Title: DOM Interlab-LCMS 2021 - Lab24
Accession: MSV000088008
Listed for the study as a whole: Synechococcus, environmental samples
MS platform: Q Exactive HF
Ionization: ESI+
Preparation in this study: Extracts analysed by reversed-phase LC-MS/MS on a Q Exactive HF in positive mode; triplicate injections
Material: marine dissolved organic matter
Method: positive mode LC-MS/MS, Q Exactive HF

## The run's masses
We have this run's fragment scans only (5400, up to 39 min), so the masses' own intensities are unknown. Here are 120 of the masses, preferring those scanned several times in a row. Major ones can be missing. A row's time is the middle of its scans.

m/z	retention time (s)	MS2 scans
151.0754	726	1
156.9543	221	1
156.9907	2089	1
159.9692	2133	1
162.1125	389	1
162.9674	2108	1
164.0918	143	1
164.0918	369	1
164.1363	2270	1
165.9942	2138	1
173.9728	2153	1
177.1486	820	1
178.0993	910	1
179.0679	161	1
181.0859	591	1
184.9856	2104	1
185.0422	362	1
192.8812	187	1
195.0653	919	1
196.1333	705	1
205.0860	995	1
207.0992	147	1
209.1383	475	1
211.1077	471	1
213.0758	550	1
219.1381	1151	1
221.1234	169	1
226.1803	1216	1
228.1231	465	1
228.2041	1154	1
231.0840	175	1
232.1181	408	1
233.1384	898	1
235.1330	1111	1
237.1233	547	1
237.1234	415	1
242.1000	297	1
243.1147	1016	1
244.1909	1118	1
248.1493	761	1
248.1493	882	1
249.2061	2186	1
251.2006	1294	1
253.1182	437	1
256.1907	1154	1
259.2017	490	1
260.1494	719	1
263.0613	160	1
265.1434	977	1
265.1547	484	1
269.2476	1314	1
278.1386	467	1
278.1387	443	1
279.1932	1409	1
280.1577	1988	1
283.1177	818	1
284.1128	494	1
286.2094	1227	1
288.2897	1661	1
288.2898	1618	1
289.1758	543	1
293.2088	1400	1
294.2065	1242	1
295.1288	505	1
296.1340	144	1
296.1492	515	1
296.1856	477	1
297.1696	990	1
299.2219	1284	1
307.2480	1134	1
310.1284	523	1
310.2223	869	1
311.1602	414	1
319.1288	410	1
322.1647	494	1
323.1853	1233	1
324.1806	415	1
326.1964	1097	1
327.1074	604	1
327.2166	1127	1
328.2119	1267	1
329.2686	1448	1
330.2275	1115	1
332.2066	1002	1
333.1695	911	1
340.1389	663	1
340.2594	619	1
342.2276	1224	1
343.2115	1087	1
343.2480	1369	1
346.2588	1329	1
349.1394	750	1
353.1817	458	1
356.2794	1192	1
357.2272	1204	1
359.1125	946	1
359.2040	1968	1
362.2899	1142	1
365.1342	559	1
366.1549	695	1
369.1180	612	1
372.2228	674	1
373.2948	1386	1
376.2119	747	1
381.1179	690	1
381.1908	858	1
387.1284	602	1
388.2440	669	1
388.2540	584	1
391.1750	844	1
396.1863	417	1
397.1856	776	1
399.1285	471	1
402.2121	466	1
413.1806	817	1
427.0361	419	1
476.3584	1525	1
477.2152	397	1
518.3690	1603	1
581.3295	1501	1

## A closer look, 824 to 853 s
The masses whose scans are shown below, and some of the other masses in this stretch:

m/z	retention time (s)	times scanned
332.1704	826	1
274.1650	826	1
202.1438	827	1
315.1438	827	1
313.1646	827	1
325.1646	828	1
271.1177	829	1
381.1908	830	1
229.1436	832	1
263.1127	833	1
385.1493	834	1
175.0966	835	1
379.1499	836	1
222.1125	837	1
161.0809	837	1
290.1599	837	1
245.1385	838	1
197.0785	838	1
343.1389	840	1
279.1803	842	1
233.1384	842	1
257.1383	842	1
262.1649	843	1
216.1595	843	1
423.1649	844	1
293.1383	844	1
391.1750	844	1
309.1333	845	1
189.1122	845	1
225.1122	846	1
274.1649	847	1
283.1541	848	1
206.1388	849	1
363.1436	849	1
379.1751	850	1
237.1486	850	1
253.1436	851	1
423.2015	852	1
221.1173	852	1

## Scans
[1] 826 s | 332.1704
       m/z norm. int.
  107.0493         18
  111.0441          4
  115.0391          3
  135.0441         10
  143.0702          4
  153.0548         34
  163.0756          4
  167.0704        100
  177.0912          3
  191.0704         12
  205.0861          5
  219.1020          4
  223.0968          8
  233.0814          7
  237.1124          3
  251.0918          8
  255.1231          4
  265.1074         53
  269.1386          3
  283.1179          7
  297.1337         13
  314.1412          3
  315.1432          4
C15H26NO7+; most likely C15H22O7 as [M+NH4]+. No structure assigned. Confidence 0.99.
Annotated peaks: 107.0493 C7H7O+ | 111.0441 C6H7O2+ | 135.0441 C8H7O2+ | 153.0548 C8H9O3+ loss of C7H17NO4 | 167.0704 C9H11O3+ loss of C6H15NO4 | 205.0861 C12H13O3+ | 223.0968 C12H15O4+ | 233.0814 C13H13O4+ | 251.0918 C13H15O5+ | 255.1231 C13H19O5+ loss of C2H7NO2 | 265.1074 C14H17O5+ | 283.1179 C14H19O6+ | 297.1337 C15H21O6+ loss of H2O + NH3 | 315.1432 C15H23O7+ loss of NH3

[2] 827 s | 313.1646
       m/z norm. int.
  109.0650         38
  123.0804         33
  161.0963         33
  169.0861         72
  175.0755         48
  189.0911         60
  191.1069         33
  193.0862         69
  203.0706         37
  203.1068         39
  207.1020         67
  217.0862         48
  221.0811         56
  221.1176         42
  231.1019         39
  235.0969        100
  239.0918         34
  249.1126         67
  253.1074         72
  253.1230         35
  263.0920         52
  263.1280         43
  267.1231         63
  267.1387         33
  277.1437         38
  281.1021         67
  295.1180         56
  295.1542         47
C16H25O6+; most likely C16H24O6 as [M+H]+. No structure assigned. Confidence 0.83.
Annotated peaks: 109.0650 C7H9O+ | 123.0804 C8H11O+ loss of C8H14O5 | 161.0963 C11H13O+ loss of C5H12O5 | 169.0861 C9H13O3+ loss of C7H12O3 | 191.1069 C12H15O2+ loss of C4H10O4 | 193.0862 C11H13O3+ loss of C5H12O3 | 203.1068 C13H15O2+ | 207.1020 C12H15O3+ loss of C4H10O3 | 217.0862 C13H13O3+ | 221.1176 C13H17O3+ loss of C3H8O3 | 231.1019 C14H15O3+ | 235.0969 C13H15O4+ | 239.0918 C12H15O5+ loss of C4H10O | 249.1126 C14H17O4+ | 253.1074 C13H17O5+ loss of C3H8O | 263.1280 C15H19O4+ | 267.1231 C14H19O5+ loss of C2H6O | 277.1437 C16H21O4+ loss of 2 H2O | 295.1542 C16H23O5+ loss of H2O

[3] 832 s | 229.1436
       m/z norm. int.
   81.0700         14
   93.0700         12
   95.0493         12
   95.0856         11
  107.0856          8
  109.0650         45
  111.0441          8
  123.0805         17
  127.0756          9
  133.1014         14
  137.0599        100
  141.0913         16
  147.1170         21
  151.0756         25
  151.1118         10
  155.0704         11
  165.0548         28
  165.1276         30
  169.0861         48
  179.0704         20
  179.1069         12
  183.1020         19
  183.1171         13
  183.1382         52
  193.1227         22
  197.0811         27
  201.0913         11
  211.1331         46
C12H21O4+; most likely C12H20O4 as [M+H]+. No structure assigned. Confidence 0.93.
Annotated peaks: 81.0700 C6H9+ loss of C6H12O4 | 93.0700 C7H9+ loss of C5H12O4 | 95.0493 C6H7O+ loss of C6H14O3 | 95.0856 C7H11+ loss of C5H10O4 | 107.0856 C8H11+ loss of C4H10O4 | 109.0650 C7H9O+ loss of C5H12O3 | 111.0441 C6H7O2+ loss of C6H14O2 | 123.0805 C8H11O+ loss of C4H10O3 | 127.0756 C7H11O2+ loss of C5H10O2 | 133.1014 C10H13+ | 141.0913 C8H13O2+ loss of C4H8O2 | 147.1170 C11H15+ | 151.0756 C9H11O2+ | 151.1118 C10H15O+ loss of C2H6O3 | 155.0704 C8H11O3+ loss of C4H10O | 165.1276 C11H17O+ loss of CH2O2 + H2O | 169.0861 C9H13O3+ loss of C3H8O | 179.1069 C11H15O2+ | 183.1020 C10H15O3+ loss of C2H6O | 183.1382 C11H19O2+ loss of CH2O2 | 193.1227 C12H17O2+ loss of 2 H2O | 211.1331 C12H19O3+ loss of H2O

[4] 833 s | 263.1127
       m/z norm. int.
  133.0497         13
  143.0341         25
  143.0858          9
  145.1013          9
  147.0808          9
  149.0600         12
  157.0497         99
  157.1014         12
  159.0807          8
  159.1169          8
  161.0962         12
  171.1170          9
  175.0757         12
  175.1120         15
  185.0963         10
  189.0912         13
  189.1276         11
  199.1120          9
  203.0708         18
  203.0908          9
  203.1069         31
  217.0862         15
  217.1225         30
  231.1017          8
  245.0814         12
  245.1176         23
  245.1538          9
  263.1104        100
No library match. No confident formula. Fragments with one fitting formula: 157.0497 C7H9O4+, 143.0341 C6H7O4+, 133.0497 C5H9O4+.

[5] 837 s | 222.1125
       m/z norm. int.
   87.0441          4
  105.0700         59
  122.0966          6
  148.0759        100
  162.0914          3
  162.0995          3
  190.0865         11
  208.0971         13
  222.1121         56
C12H16NO3+; most likely C12H15NO3 as [M+H]+. No structure assigned. Confidence 1.00. Likely class: Fatty Acyls.
Structure candidates for C12H15NO3 [M+H]+, most likely first: methyl 3-oxo-3-(2-phenylethylamino)propanoate, COC(=O)CC(=O)NCCc1ccccc1 18% | O=C(O)CCC(=O)NCCc1ccccc1 4% | other 78%
Annotated peaks: 87.0441 C4H7O2+ loss of C8H9NO | 105.0700 C8H9+ loss of C4H7NO3 | 122.0966 C8H12N+ loss of C4H4O3 | 148.0759 C9H10NO+ loss of C3H6O2 | 190.0865 C11H12NO2+ loss of CH4O | 208.0971 C11H14NO3+ loss of CH2 | 222.1121 precursor

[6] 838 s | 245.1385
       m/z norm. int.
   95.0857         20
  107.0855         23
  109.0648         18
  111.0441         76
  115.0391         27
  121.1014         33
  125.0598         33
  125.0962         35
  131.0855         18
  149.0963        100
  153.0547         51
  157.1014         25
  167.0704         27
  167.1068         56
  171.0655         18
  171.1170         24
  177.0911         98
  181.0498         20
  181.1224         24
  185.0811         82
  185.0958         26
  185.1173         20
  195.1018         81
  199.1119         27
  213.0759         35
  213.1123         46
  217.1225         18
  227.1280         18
C12H21O5+; most likely C12H20O5 as [M+H]+. No structure assigned. Confidence 0.94.
Annotated peaks: 95.0857 C7H11+ loss of C5H10O5 | 107.0855 C8H11+ loss of C4H10O5 | 109.0648 C7H9O+ loss of C5H12O4 | 111.0441 C6H7O2+ loss of C6H14O3 | 115.0391 C5H7O3+ loss of C7H14O2 | 121.1014 C9H13+ loss of C3H8O5 | 125.0598 C7H9O2+ loss of C5H12O3 | 125.0962 C8H13O+ loss of C4H8O4 | 131.0855 C10H11+ | 149.0963 C10H13O+ | 167.0704 C9H11O3+ | 167.1068 C10H15O2+ loss of C2H6O3 | 171.0655 C8H11O4+ loss of C4H10O | 177.0911 C11H13O2+ | 181.1224 C11H17O2+ loss of CH2O2 + H2O | 185.0811 C9H13O4+ loss of C3H8O | 185.1173 C10H17O3+ loss of C2H4O2 | 195.1018 C11H15O3+ | 213.1123 C11H17O4+ loss of CH4O | 227.1280 C12H19O4+ loss of H2O

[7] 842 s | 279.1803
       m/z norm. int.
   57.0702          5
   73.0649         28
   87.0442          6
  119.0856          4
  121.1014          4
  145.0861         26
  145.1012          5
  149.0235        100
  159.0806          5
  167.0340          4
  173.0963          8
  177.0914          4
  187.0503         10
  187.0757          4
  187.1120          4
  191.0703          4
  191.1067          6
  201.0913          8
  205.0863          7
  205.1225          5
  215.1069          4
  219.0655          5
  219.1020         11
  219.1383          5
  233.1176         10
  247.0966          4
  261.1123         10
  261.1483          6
Tentative composition C13H27O6+.

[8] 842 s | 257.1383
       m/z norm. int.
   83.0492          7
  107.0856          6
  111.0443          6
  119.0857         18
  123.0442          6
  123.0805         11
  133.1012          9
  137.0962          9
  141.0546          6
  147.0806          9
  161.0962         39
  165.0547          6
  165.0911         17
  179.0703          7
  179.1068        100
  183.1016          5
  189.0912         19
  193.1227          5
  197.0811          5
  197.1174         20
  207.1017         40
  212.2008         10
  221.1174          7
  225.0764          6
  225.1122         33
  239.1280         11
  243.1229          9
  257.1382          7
C13H21O5+; most likely C13H20O5 as [M+H]+. No structure assigned. Confidence 0.88.
Annotated peaks: 83.0492 C5H7O+ loss of C8H14O4 | 107.0856 C8H11+ loss of C5H10O5 | 111.0443 C6H7O2+ loss of C7H14O3 | 119.0857 C9H11+ loss of C4H10O5 | 123.0442 C7H7O2+ loss of C6H14O3 | 123.0805 C8H11O+ loss of C5H10O4 | 133.1012 C10H13+ loss of C3H8O5 | 137.0962 C9H13O+ loss of C4H8O4 | 141.0546 C7H9O3+ loss of C6H12O2 | 147.0806 C10H11O+ | 161.0962 C11H13O+ | 165.0911 C10H13O2+ loss of C3H8O3 | 179.0703 C10H11O3+ | 179.1068 C11H15O2+ loss of C2H6O3 | 183.1016 C10H15O3+ loss of C3H6O2 | 189.0912 C12H13O2+ | 193.1227 C12H17O2+ loss of CH2O2 + H2O | 197.0811 C10H13O4+ loss of C3H8O | 197.1174 C11H17O3+ loss of C2H4O2 | 207.1017 C12H15O3+ | 221.1174 C13H17O3+ loss of 2 H2O | 225.1122 C12H17O4+ loss of CH4O | 239.1280 C13H19O4+ loss of H2O | 243.1229 C12H19O5+ loss of CH2 | 257.1382 precursor

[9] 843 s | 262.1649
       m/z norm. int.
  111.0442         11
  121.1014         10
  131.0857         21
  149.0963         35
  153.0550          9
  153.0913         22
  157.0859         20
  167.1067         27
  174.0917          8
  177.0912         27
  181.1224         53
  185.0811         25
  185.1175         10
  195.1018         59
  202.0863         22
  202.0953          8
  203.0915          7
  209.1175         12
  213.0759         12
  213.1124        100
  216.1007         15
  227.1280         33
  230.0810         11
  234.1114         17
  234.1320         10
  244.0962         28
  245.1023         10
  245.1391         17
C12H24NO5+; most likely C12H20O5 as [M+NH4]+. No structure assigned. Confidence 0.95.
Annotated peaks: 111.0442 C6H7O2+ | 121.1014 C9H13+ | 131.0857 C10H11+ | 149.0963 C10H13O+ | 153.0913 C9H13O2+ | 157.0859 C8H13O3+ loss of C4H11NO2 | 167.1067 C10H15O2+ | 174.0917 C11H12NO+ | 177.0912 C11H13O2+ | 181.1224 C11H17O2+ | 185.0811 C9H13O4+ | 185.1175 C10H17O3+ loss of C2H7NO2 | 195.1018 C11H15O3+ | 209.1175 C12H17O3+ loss of 2 H2O + NH3 | 213.1124 C11H17O4+ | 227.1280 C12H19O4+ loss of H2O + NH3 | 245.1391 C12H21O5+ loss of NH3

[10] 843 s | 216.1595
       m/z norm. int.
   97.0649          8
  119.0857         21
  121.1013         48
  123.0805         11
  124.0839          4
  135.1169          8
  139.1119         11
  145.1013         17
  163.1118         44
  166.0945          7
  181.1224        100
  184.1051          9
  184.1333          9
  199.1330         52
C11H22NO3+; most likely C11H18O3 as [M+NH4]+. No structure assigned. Confidence 0.98.
Structure candidates for C11H18O3 [M+NH4]+, most likely first: 5-(6-oxoheptyl)oxolan-2-one, CC(=O)CCCCCC1CCC(=O)O1 30% | undecane-2,5,10-trione, CC(=O)CCCCC(=O)CCC(C)=O 12% | CC(=O)CCCCC1OC(=O)CC1C (in silico) 4% | other 54%
Annotated peaks: 97.0649 C6H9O+ loss of C5H13NO2 | 119.0857 C9H11+ | 121.1013 C9H13+ | 123.0805 C8H11O+ | 135.1169 C10H15+ | 139.1119 C9H15O+ loss of C2H7NO2 | 145.1013 C11H13+ | 163.1118 C11H15O+ loss of 2 H2O + NH3 | 181.1224 C11H17O2+ loss of H2O + NH3 | 184.1333 C10H18NO2+ loss of CH4O | 199.1330 C11H19O3+ loss of NH3

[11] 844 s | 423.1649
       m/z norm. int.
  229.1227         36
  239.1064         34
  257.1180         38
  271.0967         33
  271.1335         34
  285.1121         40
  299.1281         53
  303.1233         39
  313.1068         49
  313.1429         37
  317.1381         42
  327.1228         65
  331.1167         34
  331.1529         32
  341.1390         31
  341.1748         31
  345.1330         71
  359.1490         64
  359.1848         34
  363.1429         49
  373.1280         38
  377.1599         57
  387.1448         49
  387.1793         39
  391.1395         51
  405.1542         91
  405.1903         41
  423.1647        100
C21H27O9+; most likely C21H26O9 as [M+H]+. No structure assigned. Confidence 0.88.
Annotated peaks: 229.1227 C15H17O2+ loss of C6H10O7 | 239.1064 C16H15O2+ loss of C5H12O7 | 257.1180 C16H17O3+ loss of C5H10O6 | 271.0967 C16H15O4+ loss of C5H12O5 | 271.1335 C17H19O3+ loss of C4H8O6 | 285.1121 C17H17O4+ loss of C4H10O5 | 299.1281 C18H19O4+ loss of C3H8O5 | 303.1233 C17H19O5+ loss of C4H8O4 | 313.1068 C18H17O5+ | 313.1429 C19H21O4+ loss of C2H6O5 | 317.1381 C18H21O5+ loss of C3H6O4 | 327.1228 C19H19O5+ | 341.1390 C20H21O5+ | 345.1330 C19H21O6+ loss of C2H6O3 | 359.1490 C20H23O6+ loss of CH2O2 + H2O | 373.1280 C20H21O7+ | 377.1599 C20H25O7+ loss of CH2O2 | 387.1448 C21H23O7+ loss of 2 H2O | 391.1395 C20H23O8+ loss of CH4O | 405.1542 C21H25O8+ loss of H2O | 423.1647 precursor

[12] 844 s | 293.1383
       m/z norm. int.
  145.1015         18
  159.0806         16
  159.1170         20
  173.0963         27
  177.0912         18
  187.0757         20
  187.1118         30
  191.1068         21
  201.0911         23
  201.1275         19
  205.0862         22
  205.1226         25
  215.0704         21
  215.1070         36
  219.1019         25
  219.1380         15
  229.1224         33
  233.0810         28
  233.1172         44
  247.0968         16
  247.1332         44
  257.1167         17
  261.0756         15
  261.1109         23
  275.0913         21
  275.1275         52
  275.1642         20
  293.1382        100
Composition C16H21O5+; not identified further. Confidence 0.99.
Annotated peaks: 145.1015 C11H13+ loss of C5H8O5 | 159.0806 C11H11O+ loss of C5H10O4 | 159.1170 C12H15+ loss of C4H6O5 | 173.0963 C12H13O+ loss of C4H8O4 | 177.0912 C11H13O2+ loss of C5H8O3 | 187.0757 C12H11O2+ loss of C4H10O3 | 187.1118 C13H15O+ loss of C3H6O4 | 191.1068 C12H15O2+ loss of C4H6O3 | 201.0911 C13H13O2+ loss of C3H8O3 | 201.1275 C14H17O+ loss of C2H4O4 | 205.0862 C12H13O3+ loss of C4H8O2 | 205.1226 C13H17O2+ loss of C3H4O3 | 215.0704 C13H11O3+ | 215.1070 C14H15O2+ loss of C2H6O3 | 219.1019 C13H15O3+ loss of C3H6O2 | 219.1380 C14H19O2+ loss of C2H2O3 | 229.1224 C15H17O2+ loss of CH2O2 + H2O | 233.0810 C13H13O4+ loss of C3H8O | 233.1172 C14H17O3+ loss of C2H4O2 | 247.0968 C14H15O4+ loss of C2H6O | 247.1332 C15H19O3+ loss of CH2O2 | 257.1167 C16H17O3+ loss of 2 H2O | 275.1275 C16H19O4+ loss of H2O | 293.1382 precursor

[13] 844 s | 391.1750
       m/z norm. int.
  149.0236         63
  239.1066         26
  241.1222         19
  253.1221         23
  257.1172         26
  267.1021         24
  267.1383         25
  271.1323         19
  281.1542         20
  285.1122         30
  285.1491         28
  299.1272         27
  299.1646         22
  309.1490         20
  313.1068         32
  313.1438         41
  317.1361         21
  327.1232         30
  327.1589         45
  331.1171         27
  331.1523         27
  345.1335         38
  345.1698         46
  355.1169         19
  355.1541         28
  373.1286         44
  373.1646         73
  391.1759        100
C21H27O7+; most likely C21H26O7 as [M+H]+. No structure assigned. Confidence 0.86.
Annotated peaks: 149.0236 C8H5O3+ | 239.1066 C16H15O2+ loss of C5H12O5 | 241.1222 C16H17O2+ loss of C5H10O5 | 253.1221 C17H17O2+ loss of C4H10O5 | 257.1172 C16H17O3+ loss of C5H10O4 | 267.1383 C18H19O2+ loss of C3H8O5 | 271.1323 C17H19O3+ loss of C4H8O4 | 281.1542 C19H21O2+ loss of C2H6O5 | 285.1122 C17H17O4+ loss of C4H10O3 | 285.1491 C18H21O3+ loss of C3H6O4 | 299.1272 C18H19O4+ loss of C3H8O3 | 299.1646 C19H23O3+ loss of C2H4O4 | 309.1490 C20H21O3+ | 313.1068 C18H17O5+ | 313.1438 C19H21O4+ loss of C2H6O3 | 327.1232 C19H19O5+ | 327.1589 C20H23O4+ loss of CH2O2 + H2O | 331.1171 C18H19O6+ loss of C3H8O | 345.1335 C19H21O6+ loss of C2H6O | 345.1698 C20H25O5+ loss of CH2O2 | 355.1541 C21H23O5+ loss of 2 H2O | 373.1646 C21H25O6+ loss of H2O | 391.1759 precursor

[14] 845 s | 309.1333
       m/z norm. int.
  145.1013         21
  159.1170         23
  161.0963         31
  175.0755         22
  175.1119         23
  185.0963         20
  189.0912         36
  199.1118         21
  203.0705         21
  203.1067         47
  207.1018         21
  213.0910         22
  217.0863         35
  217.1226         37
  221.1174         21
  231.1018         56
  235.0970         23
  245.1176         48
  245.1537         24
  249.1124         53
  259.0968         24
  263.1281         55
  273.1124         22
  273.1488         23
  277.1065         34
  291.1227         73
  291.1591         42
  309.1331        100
C16H21O6+; most likely C16H20O6 as [M+H]+. No structure assigned. Confidence 0.78.
Annotated peaks: 145.1013 C11H13+ loss of C5H8O6 | 159.1170 C12H15+ loss of C4H6O6 | 161.0963 C11H13O+ loss of C5H8O5 | 175.0755 C11H11O2+ loss of C5H10O4 | 175.1119 C12H15O+ loss of C4H6O5 | 185.0963 C13H13O+ loss of C3H8O5 | 189.0912 C12H13O2+ loss of C4H8O4 | 199.1118 C14H15O+ loss of C2H6O5 | 203.0705 C12H11O3+ loss of C4H10O3 | 203.1067 C13H15O2+ loss of C3H6O4 | 207.1018 C12H15O3+ loss of C4H6O3 | 213.0910 C14H13O2+ | 217.0863 C13H13O3+ loss of C3H8O3 | 217.1226 C14H17O2+ loss of C2H4O4 | 221.1174 C13H17O3+ loss of C3H4O3 | 231.1018 C14H15O3+ loss of C2H6O3 | 235.0970 C13H15O4+ loss of C3H6O2 | 245.1176 C15H17O3+ loss of CH2O2 + H2O | 249.1124 C14H17O4+ loss of C2H4O2 | 259.0968 C15H15O4+ | 263.1281 C15H19O4+ loss of CH2O2 | 273.1124 C16H17O4+ loss of 2 H2O | 277.1065 C15H17O5+ loss of CH4O | 291.1227 C16H19O5+ loss of H2O | 309.1331 precursor

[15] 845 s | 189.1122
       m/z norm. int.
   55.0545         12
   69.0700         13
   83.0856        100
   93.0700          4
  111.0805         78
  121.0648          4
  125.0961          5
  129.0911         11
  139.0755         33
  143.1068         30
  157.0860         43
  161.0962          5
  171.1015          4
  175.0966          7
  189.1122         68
Composition C9H17O4+; not identified further. Confidence 1.00.
Annotated peaks: 55.0545 C4H7+ loss of C5H10O4 | 69.0700 C5H9+ loss of C4H8O4 | 83.0856 C6H11+ loss of C3H6O4 | 111.0805 C7H11O+ loss of C2H6O3 | 125.0961 C8H13O+ loss of CH2O2 + H2O | 129.0911 C7H13O2+ loss of C2H4O2 | 139.0755 C8H11O2+ | 143.1068 C8H15O2+ loss of CH2O2 | 157.0860 C8H13O3+ loss of CH4O | 175.0966 C8H15O4+ loss of CH2 | 189.1122 precursor

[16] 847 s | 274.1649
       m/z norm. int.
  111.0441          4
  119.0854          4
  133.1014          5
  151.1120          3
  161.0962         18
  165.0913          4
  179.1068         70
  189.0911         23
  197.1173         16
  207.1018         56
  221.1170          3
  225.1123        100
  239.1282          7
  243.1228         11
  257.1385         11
Composition C13H24NO5+; not identified further. Confidence 1.00.
Annotated peaks: 119.0854 C9H11+ | 133.1014 C10H13+ | 161.0962 C11H13O+ | 165.0913 C10H13O2+ | 179.1068 C11H15O2+ | 189.0911 C12H13O2+ | 197.1173 C11H17O3+ loss of C2H7NO2 | 207.1018 C12H15O3+ | 225.1123 C12H17O4+ | 239.1282 C13H19O4+ loss of H2O + NH3 | 243.1228 C12H19O5+ loss of CH5N | 257.1385 C13H21O5+ loss of NH3

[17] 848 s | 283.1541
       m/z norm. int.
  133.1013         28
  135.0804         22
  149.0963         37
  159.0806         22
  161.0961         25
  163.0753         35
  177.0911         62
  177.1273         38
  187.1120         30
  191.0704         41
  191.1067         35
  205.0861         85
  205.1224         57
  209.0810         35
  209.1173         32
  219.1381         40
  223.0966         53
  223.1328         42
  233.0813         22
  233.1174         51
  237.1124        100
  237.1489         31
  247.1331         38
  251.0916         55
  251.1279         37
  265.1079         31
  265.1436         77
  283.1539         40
C15H23O5+; most likely C15H22O5 as [M+H]+. No structure assigned. Confidence 0.95.
Annotated peaks: 133.1013 C10H13+ loss of C5H10O5 | 135.0804 C9H11O+ loss of C6H12O4 | 149.0963 C10H13O+ loss of C5H10O4 | 161.0961 C11H13O+ loss of C4H10O4 | 163.0753 C10H11O2+ loss of C5H12O3 | 177.0911 C11H13O2+ loss of C4H10O3 | 177.1273 C12H17O+ loss of C3H6O4 | 187.1120 C13H15O+ | 191.1067 C12H15O2+ loss of C3H8O3 | 205.0861 C12H13O3+ | 205.1224 C13H17O2+ loss of C2H6O3 | 209.0810 C11H13O4+ loss of C4H10O | 209.1173 C12H17O3+ loss of C3H6O2 | 219.1381 C14H19O2+ loss of CH2O2 + H2O | 223.0966 C12H15O4+ loss of C3H8O | 223.1328 C13H19O3+ loss of C2H4O2 | 233.1174 C14H17O3+ | 237.1124 C13H17O4+ loss of C2H6O | 237.1489 C14H21O3+ loss of CH2O2 | 247.1331 C15H19O3+ loss of 2 H2O | 251.1279 C14H19O4+ loss of CH4O | 265.1436 C15H21O4+ loss of H2O | 283.1539 precursor

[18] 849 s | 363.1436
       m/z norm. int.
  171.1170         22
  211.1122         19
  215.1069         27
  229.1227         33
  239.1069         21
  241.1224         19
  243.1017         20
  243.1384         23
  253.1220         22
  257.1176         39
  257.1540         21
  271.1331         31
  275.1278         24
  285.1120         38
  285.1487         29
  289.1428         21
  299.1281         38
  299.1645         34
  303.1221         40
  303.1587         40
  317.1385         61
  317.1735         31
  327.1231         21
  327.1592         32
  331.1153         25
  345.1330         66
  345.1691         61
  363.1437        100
C19H23O7+; most likely C19H22O7 as [M+H]+. No structure assigned. Confidence 0.94.
Structure candidates for C19H22O7 [M+H]+, most likely first: Nagilactone C, CC(C)c1oc(=O)cc2c1C(O)C1OC(=O)C3(C)C(O)C4OC4C2(C)C13 13% | other 87%
Annotated peaks: 171.1170 C13H15+ loss of C6H8O7 | 211.1122 C15H15O+ loss of C4H8O6 | 215.1069 C14H15O2+ loss of C5H8O5 | 229.1227 C15H17O2+ loss of C4H6O5 | 239.1069 C16H15O2+ loss of C3H8O5 | 241.1224 C16H17O2+ loss of C3H6O5 | 243.1017 C15H15O3+ loss of C4H8O4 | 243.1384 C16H19O2+ loss of C3H4O5 | 253.1220 C17H17O2+ loss of C2H6O5 | 257.1176 C16H17O3+ loss of C3H6O4 | 257.1540 C17H21O2+ loss of C2H2O5 | 271.1331 C17H19O3+ loss of C2H4O4 | 275.1278 C16H19O4+ loss of C3H4O3 | 285.1120 C17H17O4+ loss of C2H6O3 | 285.1487 C18H21O3+ loss of CH2O4 | 289.1428 C17H21O4+ loss of C2H2O3 | 299.1281 C18H19O4+ loss of CH2O2 + H2O | 303.1221 C17H19O5+ loss of C2H4O2 | 317.1385 C18H21O5+ loss of CH2O2 | 327.1231 C19H19O5+ loss of 2 H2O | 345.1330 C19H21O6+ loss of H2O | 363.1437 precursor

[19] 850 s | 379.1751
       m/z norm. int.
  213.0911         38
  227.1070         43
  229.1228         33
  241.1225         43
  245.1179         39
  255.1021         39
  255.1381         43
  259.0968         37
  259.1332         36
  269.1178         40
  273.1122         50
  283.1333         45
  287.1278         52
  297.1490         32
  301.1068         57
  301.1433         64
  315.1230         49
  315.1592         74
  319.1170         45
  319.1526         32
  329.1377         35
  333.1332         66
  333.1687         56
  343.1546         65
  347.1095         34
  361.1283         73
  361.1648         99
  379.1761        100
C20H27O7+; most likely C20H26O7 as [M+H]+. No structure assigned. Confidence 0.95.
Annotated peaks: 213.0911 C14H13O2+ loss of C6H14O5 | 227.1070 C15H15O2+ loss of C5H12O5 | 229.1228 C15H17O2+ loss of C5H10O5 | 241.1225 C16H17O2+ loss of C4H10O5 | 245.1179 C15H17O3+ loss of C5H10O4 | 255.1381 C17H19O2+ loss of C3H8O5 | 259.0968 C15H15O4+ loss of C5H12O3 | 259.1332 C16H19O3+ loss of C4H8O4 | 269.1178 C17H17O3+ | 273.1122 C16H17O4+ loss of C4H10O3 | 283.1333 C18H19O3+ | 287.1278 C17H19O4+ loss of C3H8O3 | 297.1490 C19H21O3+ | 301.1068 C17H17O5+ | 301.1433 C18H21O4+ loss of C2H6O3 | 315.1230 C18H19O5+ | 315.1592 C19H23O4+ loss of CH2O2 + H2O | 319.1170 C17H19O6+ loss of C3H8O | 329.1377 C19H21O5+ | 333.1332 C18H21O6+ loss of C2H6O | 343.1546 C20H23O5+ loss of 2 H2O | 361.1648 C20H25O6+ loss of H2O | 379.1761 precursor

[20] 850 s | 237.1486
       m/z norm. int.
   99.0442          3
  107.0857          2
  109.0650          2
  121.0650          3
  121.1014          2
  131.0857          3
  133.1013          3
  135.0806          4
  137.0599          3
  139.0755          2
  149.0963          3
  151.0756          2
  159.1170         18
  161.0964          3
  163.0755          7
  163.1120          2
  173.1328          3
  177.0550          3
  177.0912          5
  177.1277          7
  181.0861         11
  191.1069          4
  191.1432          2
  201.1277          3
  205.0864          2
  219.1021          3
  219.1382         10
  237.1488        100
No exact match. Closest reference: Zerumbone epoxide, CC1=CCCC2(C)OC2CC(C)(C)C=CC1=O ([M+H]+ 235.1693), shifted by +1.9793 (+O -CH2). That gives C14H20O3 ([M+H]+). Treat the relationship as a lead only.
Annotated peaks: 107.0857 C8H11+ loss of C6H10O3 | 109.0650 C7H9O+ loss of C7H12O2 | 121.0650 C8H9O+ loss of C6H12O2 | 121.1014 C9H13+ loss of C5H8O3 | 131.0857 C10H11+ loss of C4H10O3 | 133.1013 C10H13+ loss of C4H8O3 | 135.0806 C9H11O+ loss of C5H10O2 | 137.0599 C8H9O2+ loss of C6H12O | 139.0755 C8H11O2+ loss of C6H10O | 149.0963 C10H13O+ loss of C4H8O2 | 151.0756 C9H11O2+ loss of C5H10O | 159.1170 C12H15+ loss of C2H6O3 | 161.0964 C11H13O+ loss of C3H8O2 | 163.0755 C10H11O2+ loss of C4H10O | 163.1120 C11H15O+ loss of C3H6O2 | 173.1328 C13H17+ loss of CH2O2 + H2O | 177.0912 C11H13O2+ loss of C3H8O | 177.1277 C12H17O+ loss of C2H4O2 | 181.0861 C10H13O3+ loss of C4H8 | 191.1069 C12H15O2+ loss of C2H6O | 191.1432 C13H19O+ loss of CH2O2 | 201.1277 C14H17O+ loss of 2 H2O | 219.1382 C14H19O2+ loss of H2O | 237.1488 precursor

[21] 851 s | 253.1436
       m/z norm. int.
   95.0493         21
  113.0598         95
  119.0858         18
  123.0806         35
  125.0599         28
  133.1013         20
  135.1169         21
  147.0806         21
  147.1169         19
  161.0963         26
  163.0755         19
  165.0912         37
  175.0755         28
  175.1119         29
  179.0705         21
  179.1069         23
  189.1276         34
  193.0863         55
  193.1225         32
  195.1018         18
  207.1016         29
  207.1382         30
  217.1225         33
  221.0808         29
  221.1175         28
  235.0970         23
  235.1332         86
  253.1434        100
Composition C14H21O4+; not identified further. Confidence 1.00.
Annotated peaks: 95.0493 C6H7O+ loss of C8H14O3 | 113.0598 C6H9O2+ loss of C8H12O2 | 119.0858 C9H11+ loss of C5H10O4 | 123.0806 C8H11O+ loss of C6H10O3 | 125.0599 C7H9O2+ loss of C7H12O2 | 133.1013 C10H13+ loss of C4H8O4 | 135.1169 C10H15+ loss of C4H6O4 | 147.0806 C10H11O+ loss of C4H10O3 | 147.1169 C11H15+ loss of C3H6O4 | 161.0963 C11H13O+ loss of C3H8O3 | 163.0755 C10H11O2+ loss of C4H10O2 | 165.0912 C10H13O2+ loss of C4H8O2 | 175.0755 C11H11O2+ | 175.1119 C12H15O+ loss of C2H6O3 | 179.0705 C10H11O3+ loss of C4H10O | 179.1069 C11H15O2+ loss of C3H6O2 | 189.1276 C13H17O+ loss of CH2O2 + H2O | 193.0863 C11H13O3+ loss of C3H8O | 193.1225 C12H17O2+ loss of C2H4O2 | 195.1018 C11H15O3+ loss of C3H6O | 207.1016 C12H15O3+ loss of C2H6O | 207.1382 C13H19O2+ loss of CH2O2 | 217.1225 C14H17O2+ loss of 2 H2O | 221.1175 C13H17O3+ loss of CH4O | 235.1332 C14H19O3+ loss of H2O | 253.1434 precursor

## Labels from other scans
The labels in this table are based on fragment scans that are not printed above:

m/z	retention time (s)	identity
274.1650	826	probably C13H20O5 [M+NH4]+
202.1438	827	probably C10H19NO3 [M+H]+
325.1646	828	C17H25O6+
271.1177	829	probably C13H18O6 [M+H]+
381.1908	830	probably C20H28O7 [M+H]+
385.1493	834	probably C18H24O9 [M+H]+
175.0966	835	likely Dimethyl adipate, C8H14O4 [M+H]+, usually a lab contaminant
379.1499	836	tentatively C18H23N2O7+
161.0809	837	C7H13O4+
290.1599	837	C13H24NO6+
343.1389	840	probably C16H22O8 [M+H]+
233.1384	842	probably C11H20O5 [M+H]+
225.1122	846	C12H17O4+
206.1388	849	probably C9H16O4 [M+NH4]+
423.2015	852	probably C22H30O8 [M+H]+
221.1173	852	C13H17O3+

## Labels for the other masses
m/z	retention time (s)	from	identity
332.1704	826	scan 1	probably C15H22O7 [M+NH4]+
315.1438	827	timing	probably [M+H]+ of the molecule that gives 332.1704 (C15H22O7)
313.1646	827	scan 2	probably C16H24O6 [M+H]+
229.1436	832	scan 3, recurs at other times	probably C12H20O4 [M+H]+ (perhaps background, or a peak's tail)
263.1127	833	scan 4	unassigned
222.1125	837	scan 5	probably C12H15NO3 [M+H]+
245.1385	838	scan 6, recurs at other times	probably C12H20O5 [M+H]+ (perhaps background, or a peak's tail)
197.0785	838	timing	probably [M+Na]+ of the molecule that gives 175.0966 (likely Dimethyl adipate), usually a lab contaminant
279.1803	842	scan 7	tentatively C13H27O6+
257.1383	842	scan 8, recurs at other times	probably C13H20O5 [M+H]+ (perhaps background, or a peak's tail)
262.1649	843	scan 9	probably C12H20O5 [M+NH4]+
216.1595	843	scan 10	probably C11H18O3 [M+NH4]+
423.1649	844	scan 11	probably C21H26O9 [M+H]+
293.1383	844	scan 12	C16H21O5+
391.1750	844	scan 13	probably C21H26O7 [M+H]+
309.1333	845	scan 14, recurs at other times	probably C16H20O6 [M+H]+ (perhaps background, or a peak's tail)
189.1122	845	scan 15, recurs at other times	C9H17O4+ (perhaps background, or a peak's tail)
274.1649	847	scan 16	C13H24NO5+
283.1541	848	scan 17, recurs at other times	probably C15H22O5 [M+H]+ (perhaps background, or a peak's tail)
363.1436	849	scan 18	probably C19H22O7 [M+H]+
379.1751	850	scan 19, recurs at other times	probably C20H26O7 [M+H]+ (perhaps background, or a peak's tail)
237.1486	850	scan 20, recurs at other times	probably C14H20O3 [M+H]+ (perhaps background, or a peak's tail)
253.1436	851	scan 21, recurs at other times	C14H21O4+ (perhaps background, or a peak's tail)

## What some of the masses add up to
- At 826 s, 2 masses probably come from one molecule, C15H22O7: 332.1704 [M+NH4]+ and 315.1438 [M+H]+.
- At 835 s, 2 masses probably come from one molecule, likely Dimethyl adipate (C8H14O4), usually a lab contaminant: 175.0966 [M+H]+ and 197.0785 [M+Na]+.